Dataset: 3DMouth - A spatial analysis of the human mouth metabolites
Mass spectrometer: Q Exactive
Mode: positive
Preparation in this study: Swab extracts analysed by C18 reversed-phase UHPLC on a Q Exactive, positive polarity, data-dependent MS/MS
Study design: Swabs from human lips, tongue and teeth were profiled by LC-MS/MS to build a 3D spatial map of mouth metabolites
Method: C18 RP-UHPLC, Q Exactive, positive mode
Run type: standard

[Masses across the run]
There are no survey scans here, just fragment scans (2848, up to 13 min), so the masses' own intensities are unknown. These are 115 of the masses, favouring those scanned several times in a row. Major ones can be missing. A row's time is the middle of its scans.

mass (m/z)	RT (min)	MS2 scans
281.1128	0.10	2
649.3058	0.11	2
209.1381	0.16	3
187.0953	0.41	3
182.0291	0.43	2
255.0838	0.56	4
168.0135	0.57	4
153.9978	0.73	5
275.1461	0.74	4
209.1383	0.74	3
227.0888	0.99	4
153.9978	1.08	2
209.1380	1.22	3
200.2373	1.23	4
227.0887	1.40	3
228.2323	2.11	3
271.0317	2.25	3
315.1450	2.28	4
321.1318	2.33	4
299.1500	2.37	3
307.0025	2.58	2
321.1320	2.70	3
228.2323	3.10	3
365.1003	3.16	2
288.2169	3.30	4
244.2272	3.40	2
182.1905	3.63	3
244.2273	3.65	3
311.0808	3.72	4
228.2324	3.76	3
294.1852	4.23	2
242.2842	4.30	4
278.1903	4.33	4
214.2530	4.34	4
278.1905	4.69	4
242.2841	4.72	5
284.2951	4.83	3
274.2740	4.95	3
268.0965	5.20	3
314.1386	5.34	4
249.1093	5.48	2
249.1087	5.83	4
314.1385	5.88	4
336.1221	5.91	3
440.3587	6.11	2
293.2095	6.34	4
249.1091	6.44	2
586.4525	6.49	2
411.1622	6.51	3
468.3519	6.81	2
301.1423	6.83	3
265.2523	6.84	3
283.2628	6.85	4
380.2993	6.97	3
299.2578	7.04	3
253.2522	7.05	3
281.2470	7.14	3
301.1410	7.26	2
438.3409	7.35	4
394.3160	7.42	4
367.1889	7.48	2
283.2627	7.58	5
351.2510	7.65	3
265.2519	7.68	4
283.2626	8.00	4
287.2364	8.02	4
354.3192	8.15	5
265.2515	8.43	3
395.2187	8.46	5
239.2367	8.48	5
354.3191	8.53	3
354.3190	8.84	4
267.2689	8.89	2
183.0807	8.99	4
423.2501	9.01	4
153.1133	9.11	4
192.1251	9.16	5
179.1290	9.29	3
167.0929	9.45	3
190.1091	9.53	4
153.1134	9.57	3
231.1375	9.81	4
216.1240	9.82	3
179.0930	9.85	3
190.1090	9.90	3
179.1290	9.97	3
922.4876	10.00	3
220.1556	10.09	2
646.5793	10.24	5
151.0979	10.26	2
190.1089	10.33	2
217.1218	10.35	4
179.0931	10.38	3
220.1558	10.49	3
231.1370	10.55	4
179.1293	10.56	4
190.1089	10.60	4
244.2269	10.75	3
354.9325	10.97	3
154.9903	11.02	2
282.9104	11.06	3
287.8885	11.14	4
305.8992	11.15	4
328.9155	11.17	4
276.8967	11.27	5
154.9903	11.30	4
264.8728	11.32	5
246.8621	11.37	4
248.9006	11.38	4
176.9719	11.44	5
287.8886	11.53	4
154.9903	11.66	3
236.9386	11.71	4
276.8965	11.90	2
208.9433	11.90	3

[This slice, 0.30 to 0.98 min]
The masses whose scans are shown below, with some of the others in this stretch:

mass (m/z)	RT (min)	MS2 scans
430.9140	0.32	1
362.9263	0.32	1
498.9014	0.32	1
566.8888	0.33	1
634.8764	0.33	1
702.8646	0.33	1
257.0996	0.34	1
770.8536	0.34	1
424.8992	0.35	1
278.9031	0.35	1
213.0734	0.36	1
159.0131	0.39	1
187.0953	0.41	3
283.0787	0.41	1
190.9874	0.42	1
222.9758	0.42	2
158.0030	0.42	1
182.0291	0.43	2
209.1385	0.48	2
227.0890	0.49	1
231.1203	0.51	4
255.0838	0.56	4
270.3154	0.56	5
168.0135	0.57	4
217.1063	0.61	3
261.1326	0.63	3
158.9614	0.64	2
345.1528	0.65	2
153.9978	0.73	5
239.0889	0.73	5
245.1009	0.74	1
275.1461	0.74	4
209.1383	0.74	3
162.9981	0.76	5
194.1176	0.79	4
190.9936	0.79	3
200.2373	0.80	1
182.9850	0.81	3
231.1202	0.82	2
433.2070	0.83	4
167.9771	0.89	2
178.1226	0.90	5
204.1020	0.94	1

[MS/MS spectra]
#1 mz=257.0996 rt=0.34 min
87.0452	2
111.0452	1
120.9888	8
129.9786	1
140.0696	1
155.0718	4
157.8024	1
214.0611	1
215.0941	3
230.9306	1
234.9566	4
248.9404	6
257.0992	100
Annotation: Ion C10H18NaO6+, likely [M+Na]+ of C10H18O6; structure open. This ion alone may not settle the call.
Peak formulas, by exact mass: 87.0452 C4H7O2+; 111.0452 C6H7O2+; 155.0718 C8H11O3+; 215.0941 C10H15O5+; 257.0992 C10H18NaO6+ precursor

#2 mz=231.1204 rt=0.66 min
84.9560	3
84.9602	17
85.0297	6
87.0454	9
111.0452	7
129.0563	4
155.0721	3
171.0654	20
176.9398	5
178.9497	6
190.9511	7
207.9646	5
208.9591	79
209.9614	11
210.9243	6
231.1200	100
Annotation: Ion formula C9H20NaO5+; adduct and structure open. This ion alone may not settle the call. Much of the strong signal is not assigned to this ion.

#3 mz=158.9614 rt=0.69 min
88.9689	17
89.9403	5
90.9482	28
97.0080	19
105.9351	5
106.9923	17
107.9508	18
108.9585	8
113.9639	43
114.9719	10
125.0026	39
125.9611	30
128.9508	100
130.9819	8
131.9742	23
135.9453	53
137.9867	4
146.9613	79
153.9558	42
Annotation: Likely salt cluster ion.

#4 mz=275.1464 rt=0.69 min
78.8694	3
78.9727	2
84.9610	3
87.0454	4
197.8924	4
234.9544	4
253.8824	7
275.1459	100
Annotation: Tentative composition C11H24NaO6+. This ion alone may not settle the call.

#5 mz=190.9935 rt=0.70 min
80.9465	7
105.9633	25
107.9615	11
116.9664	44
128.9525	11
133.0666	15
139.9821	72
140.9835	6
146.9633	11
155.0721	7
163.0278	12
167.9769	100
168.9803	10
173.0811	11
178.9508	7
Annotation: Likely inorganic or metal-containing ion.

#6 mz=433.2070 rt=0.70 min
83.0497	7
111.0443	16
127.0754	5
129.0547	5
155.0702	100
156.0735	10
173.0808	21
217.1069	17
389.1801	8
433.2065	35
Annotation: [M+H]+ of C20H32O10; best candidate, uncertain: 1,4,7,14,17,20-hexaoxacyclohexacosane-8,13,21,26-tetrone, O=C1CCCCC(=O)OCCOCCOC(=O)CCCCC(=O)OCCOCCO1. Likely class: Carboxylic acids and derivatives.
Peak formulas, by exact mass: 83.0497 C5H7O+; 111.0443 C6H7O2+; 127.0754 C7H11O2+; 129.0547 C6H9O3+; 155.0702 C8H11O3+; 173.0808 C8H13O4+; 217.1069 C10H17O5+; 389.1801 C18H29O9+ loss of C2H4O; 433.2065 C20H33O10+ precursor
Chance of each structure for C20H32O10 [M+H]+: 1,4,7,14,17,20-hexaoxacyclohexacosane-8,13,21,26-tetrone, O=C1CCCCC(=O)OCCOCCOC(=O)CCCCC(=O)OCCOCCO1: 67%; something else: 33%

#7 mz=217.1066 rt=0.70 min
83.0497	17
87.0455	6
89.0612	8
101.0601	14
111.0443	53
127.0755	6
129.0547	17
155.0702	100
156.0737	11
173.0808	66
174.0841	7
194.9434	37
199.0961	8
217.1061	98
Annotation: Tentative composition C10H17O5+.
Peak formulas, by exact mass: 83.0497 C5H7O+; 87.0455 C4H7O2+; 89.0612 C4H9O2+; 101.0601 C5H9O2+; 111.0443 C6H7O2+; 127.0755 C7H11O2+ loss of C3H6O3; 129.0547 C6H9O3+ loss of C4H8O2; 155.0702 C8H11O3+ loss of C2H6O2; 173.0808 C8H13O4+ loss of C2H4O; 199.0961 C10H15O4+ loss of H2O; 217.1061 C10H17O5+ precursor

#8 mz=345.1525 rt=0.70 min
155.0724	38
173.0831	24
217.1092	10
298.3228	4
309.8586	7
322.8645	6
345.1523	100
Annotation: Ion formula C14H26NaO8+; adduct and structure open. This ion alone may not settle the call.

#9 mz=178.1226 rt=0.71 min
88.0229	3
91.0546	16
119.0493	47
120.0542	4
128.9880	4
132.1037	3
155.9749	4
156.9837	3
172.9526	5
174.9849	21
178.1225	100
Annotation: Ion formula C11H16NO+; adduct and structure open. This scan alone may not settle the call.
Peak formulas, by exact mass: 91.0546 C7H7+ loss of C4H9NO; 119.0493 C8H7O+ loss of C3H9N; 178.1225 C11H16NO+ precursor

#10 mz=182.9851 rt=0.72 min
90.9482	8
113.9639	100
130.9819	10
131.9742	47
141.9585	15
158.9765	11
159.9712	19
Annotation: Likely inorganic or metal-containing ion.

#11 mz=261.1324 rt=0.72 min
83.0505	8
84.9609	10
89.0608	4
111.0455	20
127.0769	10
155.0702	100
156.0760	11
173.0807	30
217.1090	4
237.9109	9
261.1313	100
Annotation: Reads as magnesium adduct ion (MgC12H19N3O2+).

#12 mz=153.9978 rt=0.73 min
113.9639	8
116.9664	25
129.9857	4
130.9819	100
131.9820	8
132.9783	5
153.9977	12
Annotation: Likely inorganic or metal-containing ion.

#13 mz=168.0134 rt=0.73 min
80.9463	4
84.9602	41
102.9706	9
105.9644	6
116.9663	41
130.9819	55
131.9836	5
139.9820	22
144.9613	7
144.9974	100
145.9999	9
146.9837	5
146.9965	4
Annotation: Likely inorganic or metal-containing ion.

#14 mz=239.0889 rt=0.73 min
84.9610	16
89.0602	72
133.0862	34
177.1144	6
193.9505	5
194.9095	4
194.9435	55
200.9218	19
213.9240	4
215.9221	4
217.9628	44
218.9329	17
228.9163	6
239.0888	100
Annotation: Tentative composition C10H16NaO5+. This ion alone may not settle the call.

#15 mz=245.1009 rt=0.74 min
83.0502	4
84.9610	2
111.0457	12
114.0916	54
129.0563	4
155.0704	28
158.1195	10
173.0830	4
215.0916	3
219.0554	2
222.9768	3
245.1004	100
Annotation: Tentative composition C10H14N4NaO2+. This scan alone may not settle the call.
Peak formulas, by exact mass: 83.0502 C5H7O+; 111.0457 C6H7O2+; 114.0916 C6H12NO+; 173.0830 C9H9N4+; 215.0916 C9H12N4NaO+ loss of CH2O; 245.1004 C10H14N4NaO2+ precursor

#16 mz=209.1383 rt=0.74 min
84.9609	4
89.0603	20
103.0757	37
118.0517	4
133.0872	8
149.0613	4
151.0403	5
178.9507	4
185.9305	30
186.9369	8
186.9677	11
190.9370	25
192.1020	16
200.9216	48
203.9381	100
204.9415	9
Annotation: Ion formula C9H21O5+; adduct and structure open. Much of the strong signal is not assigned to this ion.

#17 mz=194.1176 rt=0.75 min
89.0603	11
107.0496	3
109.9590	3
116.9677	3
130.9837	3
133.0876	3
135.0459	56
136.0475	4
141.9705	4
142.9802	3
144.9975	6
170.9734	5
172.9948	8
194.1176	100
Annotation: Tentative composition C11H16NO2+.
Peak formulas, by exact mass: 107.0496 C7H7O+ loss of C4H9NO; 135.0459 C8H7O2+ loss of C3H9N; 194.1176 C11H16NO2+ precursor

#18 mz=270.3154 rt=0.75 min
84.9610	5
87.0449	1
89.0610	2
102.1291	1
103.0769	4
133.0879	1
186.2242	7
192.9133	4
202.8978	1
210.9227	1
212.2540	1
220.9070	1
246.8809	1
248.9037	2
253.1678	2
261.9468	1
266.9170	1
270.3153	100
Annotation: Tentative composition C18H40N+.

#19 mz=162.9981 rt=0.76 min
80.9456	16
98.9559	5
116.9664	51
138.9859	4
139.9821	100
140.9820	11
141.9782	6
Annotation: Likely inorganic or metal-containing ion.

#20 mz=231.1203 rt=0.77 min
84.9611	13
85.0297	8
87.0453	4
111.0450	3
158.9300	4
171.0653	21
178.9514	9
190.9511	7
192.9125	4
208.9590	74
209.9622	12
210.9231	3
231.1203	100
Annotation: Ion formula C9H20NaO5+; adduct and structure open. This ion alone may not settle the call. Much of the strong signal is not assigned to this ion.

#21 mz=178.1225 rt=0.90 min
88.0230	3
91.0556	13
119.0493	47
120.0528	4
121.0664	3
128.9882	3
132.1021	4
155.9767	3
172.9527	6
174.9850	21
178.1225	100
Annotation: Ion formula C11H16NO+; adduct and structure open. This scan alone may not settle the call.
Peak formulas, by exact mass: 91.0556 C7H7+ loss of C4H9NO; 119.0493 C8H7O+ loss of C3H9N; 121.0664 C8H9O+ loss of C3H7N; 178.1225 C11H16NO+ precursor

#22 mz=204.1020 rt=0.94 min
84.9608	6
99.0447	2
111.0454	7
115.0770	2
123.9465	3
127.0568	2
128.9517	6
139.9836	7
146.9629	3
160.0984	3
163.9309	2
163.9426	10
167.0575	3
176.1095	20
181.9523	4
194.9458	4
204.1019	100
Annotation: Tentative composition C12H14NO2+.

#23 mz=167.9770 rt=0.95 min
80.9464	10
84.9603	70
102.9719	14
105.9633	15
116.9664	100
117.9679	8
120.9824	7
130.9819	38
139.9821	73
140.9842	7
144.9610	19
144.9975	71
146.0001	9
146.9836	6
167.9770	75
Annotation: Likely inorganic or metal-containing ion.

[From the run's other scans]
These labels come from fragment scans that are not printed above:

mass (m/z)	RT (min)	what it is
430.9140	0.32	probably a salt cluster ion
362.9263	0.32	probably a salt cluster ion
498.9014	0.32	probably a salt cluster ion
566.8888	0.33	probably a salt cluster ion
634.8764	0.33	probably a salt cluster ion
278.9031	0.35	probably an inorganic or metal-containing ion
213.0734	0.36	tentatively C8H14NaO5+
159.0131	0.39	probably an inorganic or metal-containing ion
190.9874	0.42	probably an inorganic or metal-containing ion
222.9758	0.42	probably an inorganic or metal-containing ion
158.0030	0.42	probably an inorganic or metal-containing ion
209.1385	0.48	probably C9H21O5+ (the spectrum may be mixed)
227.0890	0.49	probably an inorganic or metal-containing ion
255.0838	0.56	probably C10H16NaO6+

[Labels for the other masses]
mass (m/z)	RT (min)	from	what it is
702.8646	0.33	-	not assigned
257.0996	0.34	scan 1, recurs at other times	probably C10H18O6 [M+Na]+ (perhaps background, or a peak's tail)
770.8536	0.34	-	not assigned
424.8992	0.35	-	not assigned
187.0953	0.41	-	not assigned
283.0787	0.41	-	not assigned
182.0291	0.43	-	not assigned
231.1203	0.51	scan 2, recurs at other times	probably C9H20NaO5+ (the spectrum may be mixed) (perhaps background, or a peak's tail)
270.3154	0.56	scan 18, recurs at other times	tentatively C18H40N+ (perhaps background, or a peak's tail)
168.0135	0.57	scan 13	probably an inorganic or metal-containing ion
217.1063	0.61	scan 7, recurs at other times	tentatively C10H17O5+ (perhaps background, or a peak's tail)
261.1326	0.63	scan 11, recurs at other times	probably a magnesium adduct ion (perhaps background, or a peak's tail)
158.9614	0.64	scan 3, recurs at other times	probably a salt cluster ion (perhaps background, or a peak's tail)
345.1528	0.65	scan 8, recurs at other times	probably C14H26NaO8+ (perhaps background, or a peak's tail)
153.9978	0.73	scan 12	probably an inorganic or metal-containing ion
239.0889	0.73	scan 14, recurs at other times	tentatively C10H16NaO5+ (perhaps background, or a peak's tail)
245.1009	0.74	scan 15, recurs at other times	tentatively C10H14N4NaO2+ (perhaps background, or a peak's tail)
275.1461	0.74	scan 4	tentatively C11H24NaO6+
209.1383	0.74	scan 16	probably C9H21O5+ (the spectrum may be mixed)
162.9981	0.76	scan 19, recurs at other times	probably an inorganic or metal-containing ion (perhaps background, or a peak's tail)
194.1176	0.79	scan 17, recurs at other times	tentatively C11H16NO2+ (perhaps background, or a peak's tail)
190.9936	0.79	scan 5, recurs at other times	probably an inorganic or metal-containing ion (perhaps background, or a peak's tail)
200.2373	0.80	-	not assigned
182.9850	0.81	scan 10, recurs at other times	probably an inorganic or metal-containing ion (perhaps background, or a peak's tail)
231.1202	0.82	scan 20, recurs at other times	probably C9H20NaO5+ (the spectrum may be mixed) (perhaps background, or a peak's tail)
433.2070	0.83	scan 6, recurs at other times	tentatively 1,4,7,14,17,20-hexaoxacyclohexacosane-8,13,21,26-tetrone, C20H32O10 [M+H]+, usually a lab contaminant (perhaps background, or a peak's tail)
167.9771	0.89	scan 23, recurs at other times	probably an inorganic or metal-containing ion (perhaps background, or a peak's tail)
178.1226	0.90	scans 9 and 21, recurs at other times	probably C11H16NO+ (perhaps background, or a peak's tail)
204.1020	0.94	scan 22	tentatively C12H14NO2+